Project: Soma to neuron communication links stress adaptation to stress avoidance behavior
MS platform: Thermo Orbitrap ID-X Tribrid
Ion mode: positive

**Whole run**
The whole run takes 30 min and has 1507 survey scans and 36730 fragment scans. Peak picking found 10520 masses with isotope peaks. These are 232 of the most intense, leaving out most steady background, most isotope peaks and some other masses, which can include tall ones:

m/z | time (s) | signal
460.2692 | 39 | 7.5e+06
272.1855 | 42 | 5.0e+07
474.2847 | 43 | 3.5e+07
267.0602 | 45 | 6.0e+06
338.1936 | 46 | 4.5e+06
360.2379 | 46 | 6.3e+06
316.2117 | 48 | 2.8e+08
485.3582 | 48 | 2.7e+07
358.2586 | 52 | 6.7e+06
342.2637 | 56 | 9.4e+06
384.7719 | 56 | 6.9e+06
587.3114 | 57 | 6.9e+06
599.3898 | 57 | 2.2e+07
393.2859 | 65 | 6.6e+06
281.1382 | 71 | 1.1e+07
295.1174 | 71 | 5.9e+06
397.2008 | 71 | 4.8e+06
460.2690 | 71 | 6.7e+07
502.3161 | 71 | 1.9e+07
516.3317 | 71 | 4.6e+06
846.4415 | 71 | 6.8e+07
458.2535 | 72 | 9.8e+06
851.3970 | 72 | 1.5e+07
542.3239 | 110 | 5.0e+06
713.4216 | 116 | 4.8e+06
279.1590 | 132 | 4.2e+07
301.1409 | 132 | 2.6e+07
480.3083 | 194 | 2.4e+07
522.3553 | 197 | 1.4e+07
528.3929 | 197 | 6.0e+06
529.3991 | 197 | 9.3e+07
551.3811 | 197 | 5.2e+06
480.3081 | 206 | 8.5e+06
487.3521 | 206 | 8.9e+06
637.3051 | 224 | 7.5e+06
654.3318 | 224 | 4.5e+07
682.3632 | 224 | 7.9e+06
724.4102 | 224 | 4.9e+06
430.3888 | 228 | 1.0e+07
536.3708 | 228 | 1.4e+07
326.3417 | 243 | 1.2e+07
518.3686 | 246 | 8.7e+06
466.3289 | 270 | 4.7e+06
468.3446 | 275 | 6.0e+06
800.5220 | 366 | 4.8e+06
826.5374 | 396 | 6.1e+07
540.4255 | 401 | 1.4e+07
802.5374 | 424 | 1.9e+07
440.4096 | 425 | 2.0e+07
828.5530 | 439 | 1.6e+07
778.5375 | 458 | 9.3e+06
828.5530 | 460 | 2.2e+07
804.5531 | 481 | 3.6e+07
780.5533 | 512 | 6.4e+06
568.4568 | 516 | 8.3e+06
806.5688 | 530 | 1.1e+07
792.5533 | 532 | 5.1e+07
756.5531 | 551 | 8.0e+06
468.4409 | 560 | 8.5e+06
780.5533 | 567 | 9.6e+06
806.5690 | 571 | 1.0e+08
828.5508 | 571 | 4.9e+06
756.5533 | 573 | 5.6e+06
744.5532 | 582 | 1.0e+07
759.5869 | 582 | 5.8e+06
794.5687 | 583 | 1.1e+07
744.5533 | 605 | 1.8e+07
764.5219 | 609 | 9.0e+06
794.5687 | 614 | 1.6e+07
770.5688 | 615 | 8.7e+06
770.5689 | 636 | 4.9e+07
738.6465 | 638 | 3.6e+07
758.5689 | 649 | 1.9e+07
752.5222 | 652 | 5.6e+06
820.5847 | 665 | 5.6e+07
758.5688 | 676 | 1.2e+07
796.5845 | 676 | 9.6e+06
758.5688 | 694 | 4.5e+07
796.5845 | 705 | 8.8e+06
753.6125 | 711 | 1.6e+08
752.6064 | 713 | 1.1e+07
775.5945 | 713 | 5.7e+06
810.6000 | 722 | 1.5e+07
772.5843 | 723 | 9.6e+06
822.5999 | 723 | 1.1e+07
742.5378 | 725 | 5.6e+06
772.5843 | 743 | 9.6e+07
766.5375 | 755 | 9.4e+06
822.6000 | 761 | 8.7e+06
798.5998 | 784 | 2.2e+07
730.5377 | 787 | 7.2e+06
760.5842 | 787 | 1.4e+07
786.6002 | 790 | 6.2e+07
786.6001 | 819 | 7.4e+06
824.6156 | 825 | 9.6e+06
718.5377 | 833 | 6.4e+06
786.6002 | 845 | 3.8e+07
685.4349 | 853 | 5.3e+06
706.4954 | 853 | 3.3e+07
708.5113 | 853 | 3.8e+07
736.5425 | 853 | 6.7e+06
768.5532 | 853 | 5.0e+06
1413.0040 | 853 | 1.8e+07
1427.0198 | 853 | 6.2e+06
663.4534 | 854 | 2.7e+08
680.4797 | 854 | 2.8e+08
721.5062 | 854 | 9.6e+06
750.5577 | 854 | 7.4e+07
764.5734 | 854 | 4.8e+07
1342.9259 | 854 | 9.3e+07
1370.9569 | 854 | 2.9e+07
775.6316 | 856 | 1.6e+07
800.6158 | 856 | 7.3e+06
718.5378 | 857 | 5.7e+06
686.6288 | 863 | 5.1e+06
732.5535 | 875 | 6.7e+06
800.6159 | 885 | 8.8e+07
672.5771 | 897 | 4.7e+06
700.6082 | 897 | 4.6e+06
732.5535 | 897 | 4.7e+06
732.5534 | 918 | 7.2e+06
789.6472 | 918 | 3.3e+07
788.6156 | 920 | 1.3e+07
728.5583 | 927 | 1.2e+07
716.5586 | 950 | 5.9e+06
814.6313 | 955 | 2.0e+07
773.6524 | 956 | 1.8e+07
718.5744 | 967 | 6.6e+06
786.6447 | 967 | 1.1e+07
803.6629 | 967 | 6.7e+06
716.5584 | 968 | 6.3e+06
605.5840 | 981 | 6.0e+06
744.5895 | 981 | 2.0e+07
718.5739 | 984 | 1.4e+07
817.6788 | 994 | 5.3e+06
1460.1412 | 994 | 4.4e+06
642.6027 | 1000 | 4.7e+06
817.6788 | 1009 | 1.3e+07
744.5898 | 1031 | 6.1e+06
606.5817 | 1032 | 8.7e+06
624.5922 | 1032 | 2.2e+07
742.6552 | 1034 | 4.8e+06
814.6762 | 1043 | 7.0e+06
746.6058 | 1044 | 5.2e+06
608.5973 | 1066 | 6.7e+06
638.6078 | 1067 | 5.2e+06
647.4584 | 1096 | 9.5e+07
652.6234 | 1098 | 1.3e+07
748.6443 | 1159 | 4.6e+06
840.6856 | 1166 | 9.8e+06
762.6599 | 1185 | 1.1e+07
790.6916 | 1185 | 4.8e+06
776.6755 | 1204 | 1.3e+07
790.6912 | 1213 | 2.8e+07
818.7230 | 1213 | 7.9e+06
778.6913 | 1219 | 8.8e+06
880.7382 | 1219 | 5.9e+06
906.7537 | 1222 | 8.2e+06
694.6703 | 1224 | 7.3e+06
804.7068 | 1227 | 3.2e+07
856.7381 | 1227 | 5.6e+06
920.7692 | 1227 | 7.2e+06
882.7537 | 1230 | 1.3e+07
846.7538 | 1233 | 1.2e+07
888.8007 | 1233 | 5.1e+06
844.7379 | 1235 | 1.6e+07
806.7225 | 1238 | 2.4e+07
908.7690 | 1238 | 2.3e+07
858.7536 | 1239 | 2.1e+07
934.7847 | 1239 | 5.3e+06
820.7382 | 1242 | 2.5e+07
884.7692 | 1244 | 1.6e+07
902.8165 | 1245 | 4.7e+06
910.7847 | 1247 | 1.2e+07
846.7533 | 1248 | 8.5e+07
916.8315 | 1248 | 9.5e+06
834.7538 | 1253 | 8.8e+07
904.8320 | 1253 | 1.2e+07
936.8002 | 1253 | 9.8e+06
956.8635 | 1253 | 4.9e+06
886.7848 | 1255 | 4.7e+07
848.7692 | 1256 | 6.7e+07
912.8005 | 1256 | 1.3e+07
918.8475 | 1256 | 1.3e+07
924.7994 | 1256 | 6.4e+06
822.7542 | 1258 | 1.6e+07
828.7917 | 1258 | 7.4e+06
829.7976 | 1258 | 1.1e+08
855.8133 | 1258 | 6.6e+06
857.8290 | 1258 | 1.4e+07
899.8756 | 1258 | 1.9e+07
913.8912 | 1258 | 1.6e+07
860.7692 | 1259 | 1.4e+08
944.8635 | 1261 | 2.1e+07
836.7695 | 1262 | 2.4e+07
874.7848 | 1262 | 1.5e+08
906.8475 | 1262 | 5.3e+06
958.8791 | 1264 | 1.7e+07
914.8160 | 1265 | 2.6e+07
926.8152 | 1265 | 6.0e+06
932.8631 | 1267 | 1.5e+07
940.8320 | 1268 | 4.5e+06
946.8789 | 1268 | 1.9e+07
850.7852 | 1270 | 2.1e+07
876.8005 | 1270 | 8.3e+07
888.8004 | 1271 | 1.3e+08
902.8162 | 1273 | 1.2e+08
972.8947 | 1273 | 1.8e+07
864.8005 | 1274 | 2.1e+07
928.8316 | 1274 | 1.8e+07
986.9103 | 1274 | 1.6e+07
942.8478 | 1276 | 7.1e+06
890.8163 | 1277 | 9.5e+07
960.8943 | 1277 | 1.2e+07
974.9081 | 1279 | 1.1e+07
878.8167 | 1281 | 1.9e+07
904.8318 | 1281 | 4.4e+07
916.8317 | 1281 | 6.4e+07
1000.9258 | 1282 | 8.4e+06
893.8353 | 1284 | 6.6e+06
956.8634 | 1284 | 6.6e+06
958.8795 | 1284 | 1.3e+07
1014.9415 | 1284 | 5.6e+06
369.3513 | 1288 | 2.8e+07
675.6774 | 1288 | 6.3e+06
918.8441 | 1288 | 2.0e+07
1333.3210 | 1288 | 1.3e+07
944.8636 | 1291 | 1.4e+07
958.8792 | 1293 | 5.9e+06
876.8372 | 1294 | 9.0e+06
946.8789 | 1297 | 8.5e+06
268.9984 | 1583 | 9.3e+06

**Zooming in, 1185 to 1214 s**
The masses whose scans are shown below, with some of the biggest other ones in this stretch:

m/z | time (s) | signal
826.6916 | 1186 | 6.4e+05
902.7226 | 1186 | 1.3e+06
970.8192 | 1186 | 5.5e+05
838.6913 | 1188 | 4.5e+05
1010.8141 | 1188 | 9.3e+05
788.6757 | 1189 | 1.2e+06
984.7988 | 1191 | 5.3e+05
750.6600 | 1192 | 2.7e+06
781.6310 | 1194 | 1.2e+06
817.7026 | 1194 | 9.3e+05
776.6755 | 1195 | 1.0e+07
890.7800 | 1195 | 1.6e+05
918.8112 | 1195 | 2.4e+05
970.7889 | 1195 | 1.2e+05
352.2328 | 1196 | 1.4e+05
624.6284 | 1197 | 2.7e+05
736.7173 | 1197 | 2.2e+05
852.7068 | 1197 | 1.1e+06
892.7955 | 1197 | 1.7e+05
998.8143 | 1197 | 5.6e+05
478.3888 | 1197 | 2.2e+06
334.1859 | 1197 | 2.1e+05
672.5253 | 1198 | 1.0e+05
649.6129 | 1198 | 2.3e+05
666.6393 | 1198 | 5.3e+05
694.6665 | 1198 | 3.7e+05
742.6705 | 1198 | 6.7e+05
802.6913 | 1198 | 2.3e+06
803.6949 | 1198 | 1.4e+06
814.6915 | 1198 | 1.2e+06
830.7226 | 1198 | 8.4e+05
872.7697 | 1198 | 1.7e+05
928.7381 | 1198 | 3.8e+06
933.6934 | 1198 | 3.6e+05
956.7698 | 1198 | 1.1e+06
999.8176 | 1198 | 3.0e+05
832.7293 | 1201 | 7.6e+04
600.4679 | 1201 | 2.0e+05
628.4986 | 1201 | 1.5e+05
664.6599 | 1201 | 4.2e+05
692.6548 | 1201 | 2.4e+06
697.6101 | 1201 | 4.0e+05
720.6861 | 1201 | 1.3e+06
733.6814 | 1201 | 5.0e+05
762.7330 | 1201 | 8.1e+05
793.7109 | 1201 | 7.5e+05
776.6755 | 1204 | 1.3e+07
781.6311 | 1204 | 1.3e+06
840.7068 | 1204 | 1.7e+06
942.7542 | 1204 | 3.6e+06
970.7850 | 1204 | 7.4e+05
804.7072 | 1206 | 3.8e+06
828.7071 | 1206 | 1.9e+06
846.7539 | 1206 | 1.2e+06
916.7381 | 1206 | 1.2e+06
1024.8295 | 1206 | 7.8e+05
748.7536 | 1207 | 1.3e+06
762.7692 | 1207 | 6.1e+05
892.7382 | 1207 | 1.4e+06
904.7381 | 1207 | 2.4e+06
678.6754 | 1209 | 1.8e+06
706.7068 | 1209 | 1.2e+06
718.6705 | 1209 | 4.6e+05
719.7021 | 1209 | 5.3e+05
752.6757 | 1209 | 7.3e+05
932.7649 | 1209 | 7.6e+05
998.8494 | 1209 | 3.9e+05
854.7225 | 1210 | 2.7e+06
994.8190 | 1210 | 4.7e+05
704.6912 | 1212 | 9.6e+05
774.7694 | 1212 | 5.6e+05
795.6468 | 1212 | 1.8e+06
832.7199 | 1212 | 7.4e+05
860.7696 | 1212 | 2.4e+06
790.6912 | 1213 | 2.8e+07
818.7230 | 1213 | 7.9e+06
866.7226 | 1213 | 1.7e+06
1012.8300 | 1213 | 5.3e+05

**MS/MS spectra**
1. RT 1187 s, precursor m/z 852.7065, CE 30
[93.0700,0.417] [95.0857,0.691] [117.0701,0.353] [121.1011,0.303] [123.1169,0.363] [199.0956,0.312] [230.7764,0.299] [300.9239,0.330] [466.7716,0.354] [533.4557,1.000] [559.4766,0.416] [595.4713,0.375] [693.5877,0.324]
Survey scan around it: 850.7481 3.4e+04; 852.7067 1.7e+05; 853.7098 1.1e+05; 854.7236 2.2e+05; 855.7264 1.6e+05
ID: The ion is C54H94NO6+. Estimated probability 1.00. Likely class: Glycerolipids.
Assigned peaks:
693.5877 C42H79NO6+•
595.4713 C39H63O4+
533.4557 C34H61O4+
199.0956 C10H15O4+
123.1169 C9H15+
121.1011 C9H13+
117.0701 C9H9+
95.0857 C7H11+
93.0700 C7H9+

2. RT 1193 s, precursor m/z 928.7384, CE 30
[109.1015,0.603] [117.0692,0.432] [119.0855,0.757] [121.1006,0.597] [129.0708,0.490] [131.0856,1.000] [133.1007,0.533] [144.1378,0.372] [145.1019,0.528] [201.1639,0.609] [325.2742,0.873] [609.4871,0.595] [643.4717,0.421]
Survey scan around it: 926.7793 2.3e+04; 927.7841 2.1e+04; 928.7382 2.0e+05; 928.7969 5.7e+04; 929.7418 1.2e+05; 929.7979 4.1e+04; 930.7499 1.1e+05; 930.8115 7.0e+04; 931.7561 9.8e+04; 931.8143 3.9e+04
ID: The ion is C60H98NO6+. Estimated probability 1.00. Likely class: Glycerolipids.
Assigned peaks:
643.4717 C43H63O4+
609.4871 C40H65O4+
201.1639 C15H21+
133.1007 C10H13+
131.0856 C10H11+
121.1006 C9H13+
119.0855 C9H11+
117.0692 C9H9+
109.1015 C8H13+

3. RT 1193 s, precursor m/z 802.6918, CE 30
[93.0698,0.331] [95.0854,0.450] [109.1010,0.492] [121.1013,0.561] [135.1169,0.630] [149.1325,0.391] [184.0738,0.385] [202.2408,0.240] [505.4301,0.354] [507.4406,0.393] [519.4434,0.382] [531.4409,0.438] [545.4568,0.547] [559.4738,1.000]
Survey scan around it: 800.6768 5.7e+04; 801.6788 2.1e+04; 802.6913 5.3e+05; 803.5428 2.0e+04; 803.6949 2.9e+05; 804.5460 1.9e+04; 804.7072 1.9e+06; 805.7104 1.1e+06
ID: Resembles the [M+NH4]+ spectrum of TG 47:3 (m/z 804.7076); the precursor differs by -H2. Likely C50H88O6, observed as [M+NH4]+. The link is tentative.
Assigned peaks:
545.4568 C35H61O4+
531.4409 C34H59O4+
507.4406 C32H59O4+
149.1325 C11H17+
135.1169 C10H15+
121.1013 C9H13+
109.1010 C8H13+
95.0854 C7H11+
93.0698 C7H9+

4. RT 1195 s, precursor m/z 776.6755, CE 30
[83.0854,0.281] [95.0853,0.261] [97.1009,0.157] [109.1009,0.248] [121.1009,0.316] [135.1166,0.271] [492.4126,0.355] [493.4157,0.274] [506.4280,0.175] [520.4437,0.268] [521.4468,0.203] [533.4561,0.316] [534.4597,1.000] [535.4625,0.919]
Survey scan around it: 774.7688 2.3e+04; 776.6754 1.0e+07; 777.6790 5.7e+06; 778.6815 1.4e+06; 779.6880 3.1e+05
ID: [M+NH4]+ of TG 45:3, C48H86O6 (rule-based lipid annotation).
Assigned peaks:
533.4561 C34H61O4+
135.1166 C10H15+
121.1009 C9H13+
109.1009 C8H13+
97.1009 C7H13+
95.0853 C7H11+
83.0854 C6H11+

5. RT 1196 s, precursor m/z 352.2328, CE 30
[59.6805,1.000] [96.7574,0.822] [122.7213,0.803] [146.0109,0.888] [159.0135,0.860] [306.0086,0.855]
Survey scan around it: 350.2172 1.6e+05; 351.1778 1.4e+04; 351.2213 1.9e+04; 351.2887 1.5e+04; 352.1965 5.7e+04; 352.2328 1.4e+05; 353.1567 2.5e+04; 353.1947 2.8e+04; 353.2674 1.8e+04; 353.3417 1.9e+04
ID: Tentative composition C16H34NO7+. Another ion of the same compound would help confirm this. Some main peaks are unassigned, so the spectrum may be mixed.

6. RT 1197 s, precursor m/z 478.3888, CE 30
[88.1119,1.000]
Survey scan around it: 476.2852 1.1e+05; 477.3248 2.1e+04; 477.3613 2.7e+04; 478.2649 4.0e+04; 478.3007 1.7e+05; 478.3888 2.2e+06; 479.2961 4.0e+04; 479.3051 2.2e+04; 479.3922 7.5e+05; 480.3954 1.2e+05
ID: The ion is C29H52NO4+. Estimated probability 0.97.
Assigned peaks:
88.1119 C5H14N+

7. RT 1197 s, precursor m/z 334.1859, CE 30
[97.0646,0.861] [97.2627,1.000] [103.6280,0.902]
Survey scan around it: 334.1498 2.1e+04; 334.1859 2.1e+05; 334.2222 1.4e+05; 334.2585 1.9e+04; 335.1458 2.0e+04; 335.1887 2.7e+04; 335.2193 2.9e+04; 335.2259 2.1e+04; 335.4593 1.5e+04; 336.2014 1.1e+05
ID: Tentative composition C15H28NO7+. A better scan would help confirm this. Some main peaks are unassigned, so the spectrum may be mixed.

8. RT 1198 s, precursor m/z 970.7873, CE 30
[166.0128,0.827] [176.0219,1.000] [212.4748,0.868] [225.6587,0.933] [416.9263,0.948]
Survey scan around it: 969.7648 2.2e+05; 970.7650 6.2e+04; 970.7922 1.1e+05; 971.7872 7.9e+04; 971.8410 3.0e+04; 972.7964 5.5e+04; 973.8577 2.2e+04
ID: The ion is C63H104NO6+. A better scan would help confirm this. Some main peaks are unassigned, so the spectrum may be mixed.

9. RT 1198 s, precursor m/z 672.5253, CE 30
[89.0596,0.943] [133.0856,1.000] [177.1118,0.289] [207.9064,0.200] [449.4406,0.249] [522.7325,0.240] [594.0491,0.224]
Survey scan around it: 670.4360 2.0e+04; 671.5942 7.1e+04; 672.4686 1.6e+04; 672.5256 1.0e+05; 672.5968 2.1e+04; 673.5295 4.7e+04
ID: Tentatively CCCCCCCCCCCCCCOCCOCCOCCOCCOCCOCCOCCOCCOCCOCCO or a related isomer (C34H70O11, [M+NH4]+). Estimated probability 0.65. Likely class: Organooxygen compounds.
Assigned peaks:
177.1118 C8H17O4+
133.0856 C6H13O3+
89.0596 C4H9O2+

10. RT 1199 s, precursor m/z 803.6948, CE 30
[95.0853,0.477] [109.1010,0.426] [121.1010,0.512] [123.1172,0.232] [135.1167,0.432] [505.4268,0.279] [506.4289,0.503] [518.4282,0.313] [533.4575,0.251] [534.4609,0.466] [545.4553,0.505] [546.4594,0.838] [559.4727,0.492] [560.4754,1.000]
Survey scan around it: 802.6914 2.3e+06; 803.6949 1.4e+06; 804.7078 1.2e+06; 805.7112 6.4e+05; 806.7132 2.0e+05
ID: The ion is C50H92NO6+. What was isolated is the M+1 isotope of that ion. Estimated probability 0.98.

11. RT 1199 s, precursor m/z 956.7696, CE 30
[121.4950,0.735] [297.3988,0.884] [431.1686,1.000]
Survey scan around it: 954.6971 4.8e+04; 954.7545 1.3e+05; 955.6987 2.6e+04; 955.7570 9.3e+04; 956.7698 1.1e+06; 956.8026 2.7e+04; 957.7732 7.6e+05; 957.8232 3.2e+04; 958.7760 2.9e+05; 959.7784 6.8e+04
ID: Tentative composition C62H102NO6+. A better scan would help confirm this. Some main peaks are unassigned, so the spectrum may be mixed.

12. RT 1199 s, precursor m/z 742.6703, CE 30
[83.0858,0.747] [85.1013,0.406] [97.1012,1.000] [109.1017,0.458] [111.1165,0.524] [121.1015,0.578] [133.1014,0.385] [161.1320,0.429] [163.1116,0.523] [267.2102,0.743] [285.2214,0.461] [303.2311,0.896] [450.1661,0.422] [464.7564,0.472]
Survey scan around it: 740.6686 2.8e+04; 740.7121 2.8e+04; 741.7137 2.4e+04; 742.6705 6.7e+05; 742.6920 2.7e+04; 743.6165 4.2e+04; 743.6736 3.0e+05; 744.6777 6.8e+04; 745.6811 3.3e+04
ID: Tentative composition C48H88NO4+. A better scan would help confirm this. Estimated probability 0.87.
Assigned peaks:
303.2311 C20H31O2+
285.2214 C20H29O+
267.2102 C20H27+
163.1116 C11H15O+
161.1320 C12H17+
133.1014 C10H13+
121.1015 C9H13+
111.1165 C8H15+
109.1017 C8H13+
97.1012 C7H13+
85.1013 C6H13+
83.0858 C6H11+

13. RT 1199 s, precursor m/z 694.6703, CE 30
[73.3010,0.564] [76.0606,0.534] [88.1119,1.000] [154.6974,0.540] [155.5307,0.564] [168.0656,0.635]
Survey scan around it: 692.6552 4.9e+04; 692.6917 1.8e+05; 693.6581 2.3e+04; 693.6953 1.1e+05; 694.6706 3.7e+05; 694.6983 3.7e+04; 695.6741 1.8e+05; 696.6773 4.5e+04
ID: Tentative composition C44H88NO4+. Some main peaks are unassigned, so the spectrum may be mixed.

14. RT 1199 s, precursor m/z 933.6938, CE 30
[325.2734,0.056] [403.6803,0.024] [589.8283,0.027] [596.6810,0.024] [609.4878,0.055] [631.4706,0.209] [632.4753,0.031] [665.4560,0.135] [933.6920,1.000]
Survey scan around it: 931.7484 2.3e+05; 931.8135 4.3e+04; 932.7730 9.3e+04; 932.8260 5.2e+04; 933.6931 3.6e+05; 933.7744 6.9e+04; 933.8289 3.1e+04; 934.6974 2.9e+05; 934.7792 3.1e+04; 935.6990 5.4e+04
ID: Tentative composition C60H94NaO6+.
Assigned peaks:
933.6920 precursor
665.4560 C45H61O4+
631.4706 C42H63O4+
609.4878 C40H65O4+
325.2734 C20H37O3+

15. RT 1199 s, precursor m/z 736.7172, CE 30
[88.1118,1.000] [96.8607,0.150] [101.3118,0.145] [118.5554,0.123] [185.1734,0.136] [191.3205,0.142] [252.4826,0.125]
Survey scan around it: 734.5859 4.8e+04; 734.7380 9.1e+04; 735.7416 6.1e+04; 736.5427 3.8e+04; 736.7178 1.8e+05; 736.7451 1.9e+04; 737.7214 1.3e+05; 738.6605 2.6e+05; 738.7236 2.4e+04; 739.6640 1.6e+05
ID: Tentative composition C47H94NO4+. A better scan would help confirm this. Estimated probability 0.70.

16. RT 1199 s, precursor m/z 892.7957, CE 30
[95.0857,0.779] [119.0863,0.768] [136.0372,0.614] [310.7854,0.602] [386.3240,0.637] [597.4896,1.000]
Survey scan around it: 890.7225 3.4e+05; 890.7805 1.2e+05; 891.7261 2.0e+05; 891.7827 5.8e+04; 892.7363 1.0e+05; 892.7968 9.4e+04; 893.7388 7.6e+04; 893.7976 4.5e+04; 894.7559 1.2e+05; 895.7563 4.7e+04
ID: Tentative composition C55H106NO7+. A better scan would help confirm this. The spectrum may be mixed.

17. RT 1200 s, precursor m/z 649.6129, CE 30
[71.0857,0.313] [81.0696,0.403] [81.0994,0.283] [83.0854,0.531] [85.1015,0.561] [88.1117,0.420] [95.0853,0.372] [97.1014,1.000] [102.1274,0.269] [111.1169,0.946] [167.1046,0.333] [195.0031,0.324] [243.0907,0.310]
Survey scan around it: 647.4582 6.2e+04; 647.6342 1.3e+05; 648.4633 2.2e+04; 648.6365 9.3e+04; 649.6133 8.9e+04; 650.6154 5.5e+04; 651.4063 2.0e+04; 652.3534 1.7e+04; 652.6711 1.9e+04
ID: Tentative composition C42H81O4+. Another ion of the same compound would help confirm this. Estimated probability 0.74.
Assigned peaks:
111.1169 C8H15+
97.1014 C7H13+
95.0853 C7H11+
85.1015 C6H13+
83.0854 C6H11+
81.0696 C6H9+
71.0857 C5H11+

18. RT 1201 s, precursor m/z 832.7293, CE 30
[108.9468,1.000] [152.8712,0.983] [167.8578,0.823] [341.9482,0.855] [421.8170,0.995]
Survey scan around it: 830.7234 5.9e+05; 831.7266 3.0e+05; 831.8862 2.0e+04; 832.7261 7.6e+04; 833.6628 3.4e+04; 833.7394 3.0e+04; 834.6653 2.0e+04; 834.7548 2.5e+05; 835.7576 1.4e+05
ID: Tentative composition C52H96NO6+. What was isolated is the M+2 isotope of that ion.

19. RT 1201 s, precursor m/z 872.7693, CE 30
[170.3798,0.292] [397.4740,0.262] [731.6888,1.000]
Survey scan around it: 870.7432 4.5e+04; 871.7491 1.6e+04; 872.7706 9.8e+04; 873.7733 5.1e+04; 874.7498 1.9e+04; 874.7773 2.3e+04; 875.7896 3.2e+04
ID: Tentative composition C55H102NO6+.
Assigned peaks:
731.6888 C48H91O4+

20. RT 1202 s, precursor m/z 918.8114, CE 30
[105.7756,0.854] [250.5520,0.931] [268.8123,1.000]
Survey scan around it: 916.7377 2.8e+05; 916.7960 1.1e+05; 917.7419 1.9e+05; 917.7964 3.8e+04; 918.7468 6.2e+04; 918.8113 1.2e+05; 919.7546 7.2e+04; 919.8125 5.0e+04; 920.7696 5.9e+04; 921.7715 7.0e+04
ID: The ion is C57H108NO7+. A better scan would help confirm this. Some main peaks are unassigned, so the spectrum may be mixed.

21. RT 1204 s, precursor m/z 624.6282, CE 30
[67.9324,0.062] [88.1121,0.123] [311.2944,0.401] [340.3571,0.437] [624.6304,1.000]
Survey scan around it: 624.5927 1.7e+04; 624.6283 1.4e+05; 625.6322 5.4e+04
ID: The ion is C40H82NO3+. Estimated probability 0.99.
Assigned peaks:
624.6304 precursor
340.3571 C22H46NO+
311.2944 C20H39O2+
88.1121 C5H14N+

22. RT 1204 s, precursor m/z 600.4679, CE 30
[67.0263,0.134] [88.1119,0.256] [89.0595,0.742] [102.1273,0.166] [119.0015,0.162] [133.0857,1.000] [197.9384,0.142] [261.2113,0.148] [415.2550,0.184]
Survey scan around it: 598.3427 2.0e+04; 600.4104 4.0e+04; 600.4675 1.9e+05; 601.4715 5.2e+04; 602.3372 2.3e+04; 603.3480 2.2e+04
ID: The ion is C30H66NO10+. Estimated probability 0.90. Likely class: Organooxygen compounds.
Assigned peaks:
133.0857 C6H13O3+
89.0595 C4H9O2+

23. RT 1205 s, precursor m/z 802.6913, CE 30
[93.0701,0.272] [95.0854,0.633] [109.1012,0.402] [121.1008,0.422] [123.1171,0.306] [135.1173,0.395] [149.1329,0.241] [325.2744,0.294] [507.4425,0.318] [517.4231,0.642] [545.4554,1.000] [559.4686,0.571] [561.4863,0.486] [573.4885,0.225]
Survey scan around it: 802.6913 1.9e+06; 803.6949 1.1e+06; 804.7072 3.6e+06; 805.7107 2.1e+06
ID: Level 3: TG 47:4 | C50H88O6 | [M+NH4]+.
Assigned peaks:
561.4863 C36H65O4+
545.4554 C35H61O4+
517.4231 C33H57O4+
149.1329 C11H17+
135.1173 C10H15+
123.1171 C9H15+
121.1008 C9H13+
109.1012 C8H13+
95.0854 C7H11+
93.0701 C7H9+

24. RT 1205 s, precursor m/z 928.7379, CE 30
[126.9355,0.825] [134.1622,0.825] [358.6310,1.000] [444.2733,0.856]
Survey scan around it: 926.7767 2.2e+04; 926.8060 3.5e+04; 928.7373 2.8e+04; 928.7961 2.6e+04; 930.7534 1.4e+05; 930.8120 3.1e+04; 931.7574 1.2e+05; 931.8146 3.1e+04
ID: Tentative composition C60H98NO6+. Some main peaks are unassigned, so the spectrum may be mixed.

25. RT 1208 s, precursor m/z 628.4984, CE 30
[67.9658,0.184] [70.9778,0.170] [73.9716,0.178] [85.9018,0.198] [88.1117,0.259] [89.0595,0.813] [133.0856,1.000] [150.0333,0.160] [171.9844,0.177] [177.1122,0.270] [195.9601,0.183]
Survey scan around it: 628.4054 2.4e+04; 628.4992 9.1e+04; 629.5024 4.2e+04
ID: The ion is C32H70NO10+. Estimated probability 0.96.
Assigned peaks:
177.1122 C8H17O4+
133.0856 C6H13O3+
89.0595 C4H9O2+

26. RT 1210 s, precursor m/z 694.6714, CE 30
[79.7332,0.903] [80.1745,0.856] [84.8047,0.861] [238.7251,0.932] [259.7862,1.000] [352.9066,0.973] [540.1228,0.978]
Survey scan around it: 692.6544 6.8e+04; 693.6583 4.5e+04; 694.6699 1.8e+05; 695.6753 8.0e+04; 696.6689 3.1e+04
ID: Tentative composition C44H88NO4+. A better scan would help confirm this. Some main peaks are unassigned, so the spectrum may be mixed.

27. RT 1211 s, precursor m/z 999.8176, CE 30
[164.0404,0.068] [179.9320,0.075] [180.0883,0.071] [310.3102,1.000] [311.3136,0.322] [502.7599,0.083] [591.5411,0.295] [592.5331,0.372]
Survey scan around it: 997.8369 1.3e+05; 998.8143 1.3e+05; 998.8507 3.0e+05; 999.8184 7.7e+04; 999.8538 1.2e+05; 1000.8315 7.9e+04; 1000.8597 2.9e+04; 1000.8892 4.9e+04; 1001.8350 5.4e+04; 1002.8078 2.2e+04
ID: Tentative composition C58H113NO9P+. What was isolated is the M+1 isotope of that ion. Estimated probability 0.70. The spectrum may be mixed.

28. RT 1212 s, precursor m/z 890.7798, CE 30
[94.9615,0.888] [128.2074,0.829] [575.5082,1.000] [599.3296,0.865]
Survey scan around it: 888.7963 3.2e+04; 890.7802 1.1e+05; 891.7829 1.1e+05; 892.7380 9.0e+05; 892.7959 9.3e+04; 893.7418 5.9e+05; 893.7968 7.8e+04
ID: The ion is C55H104NO7+. A better scan would help confirm this. Some main peaks are unassigned, so the spectrum may be mixed.

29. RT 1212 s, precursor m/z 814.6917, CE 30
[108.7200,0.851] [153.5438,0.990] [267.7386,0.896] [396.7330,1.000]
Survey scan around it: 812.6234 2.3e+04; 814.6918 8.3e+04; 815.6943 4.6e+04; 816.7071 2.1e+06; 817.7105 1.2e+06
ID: Tentative composition C51H92NO6+. A better scan would help confirm this. Some main peaks are unassigned, so the spectrum may be mixed.

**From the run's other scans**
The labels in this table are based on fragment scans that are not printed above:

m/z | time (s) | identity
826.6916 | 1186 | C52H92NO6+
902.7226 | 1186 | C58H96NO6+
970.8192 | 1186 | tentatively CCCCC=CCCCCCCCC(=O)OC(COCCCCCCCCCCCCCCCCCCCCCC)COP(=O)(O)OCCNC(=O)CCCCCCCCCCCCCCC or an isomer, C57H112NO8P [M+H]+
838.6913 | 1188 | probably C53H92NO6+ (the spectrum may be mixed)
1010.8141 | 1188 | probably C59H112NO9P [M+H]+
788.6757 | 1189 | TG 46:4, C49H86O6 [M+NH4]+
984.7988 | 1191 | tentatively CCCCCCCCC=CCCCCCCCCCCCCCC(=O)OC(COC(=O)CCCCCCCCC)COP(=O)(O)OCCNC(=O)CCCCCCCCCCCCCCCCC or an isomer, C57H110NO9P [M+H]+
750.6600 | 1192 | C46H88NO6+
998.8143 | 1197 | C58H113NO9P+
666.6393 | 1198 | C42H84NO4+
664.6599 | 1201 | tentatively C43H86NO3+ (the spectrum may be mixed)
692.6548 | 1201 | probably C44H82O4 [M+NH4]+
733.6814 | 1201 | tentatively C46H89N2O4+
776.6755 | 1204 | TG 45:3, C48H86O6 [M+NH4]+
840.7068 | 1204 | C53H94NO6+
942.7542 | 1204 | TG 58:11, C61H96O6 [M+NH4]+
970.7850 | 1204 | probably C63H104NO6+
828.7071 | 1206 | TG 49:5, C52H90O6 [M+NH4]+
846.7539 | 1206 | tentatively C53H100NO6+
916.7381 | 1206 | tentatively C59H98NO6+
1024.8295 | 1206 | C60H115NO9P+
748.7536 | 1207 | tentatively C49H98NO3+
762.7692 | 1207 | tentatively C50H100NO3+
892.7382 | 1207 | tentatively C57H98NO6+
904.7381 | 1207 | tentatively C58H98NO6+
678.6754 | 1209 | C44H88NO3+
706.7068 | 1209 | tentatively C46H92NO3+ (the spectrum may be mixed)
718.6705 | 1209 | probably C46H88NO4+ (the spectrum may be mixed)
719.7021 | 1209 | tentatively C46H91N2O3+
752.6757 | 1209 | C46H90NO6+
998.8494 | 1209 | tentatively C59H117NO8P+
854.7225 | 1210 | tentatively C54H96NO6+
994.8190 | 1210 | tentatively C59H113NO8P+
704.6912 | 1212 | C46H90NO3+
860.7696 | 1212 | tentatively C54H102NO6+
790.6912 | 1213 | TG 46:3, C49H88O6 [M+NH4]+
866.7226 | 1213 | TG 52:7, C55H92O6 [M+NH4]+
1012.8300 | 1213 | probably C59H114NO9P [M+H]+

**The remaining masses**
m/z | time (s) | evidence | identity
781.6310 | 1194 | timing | probably [M+Na]+ of the molecule that gives 776.6755 (TG 45:3)
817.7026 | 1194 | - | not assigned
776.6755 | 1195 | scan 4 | TG 45:3, C48H86O6 [M+NH4]+
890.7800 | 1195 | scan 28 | probably C55H104NO7+ (the spectrum may be mixed)
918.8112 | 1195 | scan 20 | probably C57H108NO7+ (the spectrum may be mixed)
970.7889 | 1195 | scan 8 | probably C63H104NO6+ (the spectrum may be mixed)
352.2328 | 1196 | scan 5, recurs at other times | tentatively C16H34NO7+ (the spectrum may be mixed) (perhaps background, or a peak's tail)
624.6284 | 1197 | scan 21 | C40H82NO3+
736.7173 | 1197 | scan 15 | tentatively C47H94NO4+
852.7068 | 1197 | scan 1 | C54H94NO6+
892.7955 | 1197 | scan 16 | tentatively C55H106NO7+ (the spectrum may be mixed)
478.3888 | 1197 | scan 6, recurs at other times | C29H52NO4+ (perhaps background, or a peak's tail)
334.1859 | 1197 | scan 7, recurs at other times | tentatively C15H28NO7+ (the spectrum may be mixed) (perhaps background, or a peak's tail)
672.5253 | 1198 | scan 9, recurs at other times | tentatively CCCCCCCCCCCCCCOCCOCCOCCOCCOCCOCCOCCOCCOCCOCCO or an isomer, C34H70O11 [M+NH4]+, usually a lab contaminant (perhaps background, or a peak's tail)
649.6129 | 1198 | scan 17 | tentatively C42H81O4+
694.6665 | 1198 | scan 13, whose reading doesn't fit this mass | not assigned
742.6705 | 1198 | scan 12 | tentatively C48H88NO4+
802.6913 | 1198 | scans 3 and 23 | TG 47:4, C50H88O6 [M+NH4]+
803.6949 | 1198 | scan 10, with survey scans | probably an isotope peak of 802.6913
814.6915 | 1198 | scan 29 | tentatively C51H92NO6+ (the spectrum may be mixed)
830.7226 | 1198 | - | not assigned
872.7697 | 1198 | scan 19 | tentatively C55H102NO6+
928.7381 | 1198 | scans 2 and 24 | C60H98NO6+
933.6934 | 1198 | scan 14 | tentatively C60H94NaO6+
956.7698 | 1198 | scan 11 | tentatively C62H102NO6+ (the spectrum may be mixed)
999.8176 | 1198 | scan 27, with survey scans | probably an isotope peak of 998.8143
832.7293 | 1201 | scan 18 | perhaps an isotope peak of C52H96NO6+
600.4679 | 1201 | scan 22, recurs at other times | C30H66NO10+ (perhaps background, or a peak's tail)
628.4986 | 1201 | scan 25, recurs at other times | C32H70NO10+ (perhaps background, or a peak's tail)
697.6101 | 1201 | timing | probably [M+Na]+ of the molecule that gives 692.6548 (C44H82O4)
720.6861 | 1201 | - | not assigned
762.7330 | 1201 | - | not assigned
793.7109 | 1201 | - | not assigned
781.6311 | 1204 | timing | probably [M+Na]+ of the molecule that gives 776.6755 (TG 45:3)
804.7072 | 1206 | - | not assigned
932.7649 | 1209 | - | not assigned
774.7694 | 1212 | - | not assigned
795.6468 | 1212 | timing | probably [M+Na]+ of the molecule that gives 790.6912 (TG 46:3)
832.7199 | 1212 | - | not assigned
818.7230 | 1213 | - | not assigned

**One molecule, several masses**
- At 1195 s, 2 masses probably come from one molecule, TG 45:3 (C48H86O6): 776.6755 [M+NH4]+ and 781.6310 [M+Na]+.
- At 1201 s, 2 masses probably come from one molecule, C44H82O4: 692.6548 [M+NH4]+ and 697.6101 [M+Na]+.
- At 1204 s, 2 masses probably come from one molecule, TG 45:3 (C48H86O6): 776.6755 [M+NH4]+ and 781.6311 [M+Na]+.
- At 1213 s, 2 masses probably come from one molecule, TG 46:3 (C49H88O6): 790.6912 [M+NH4]+ and 795.6468 [M+Na]+.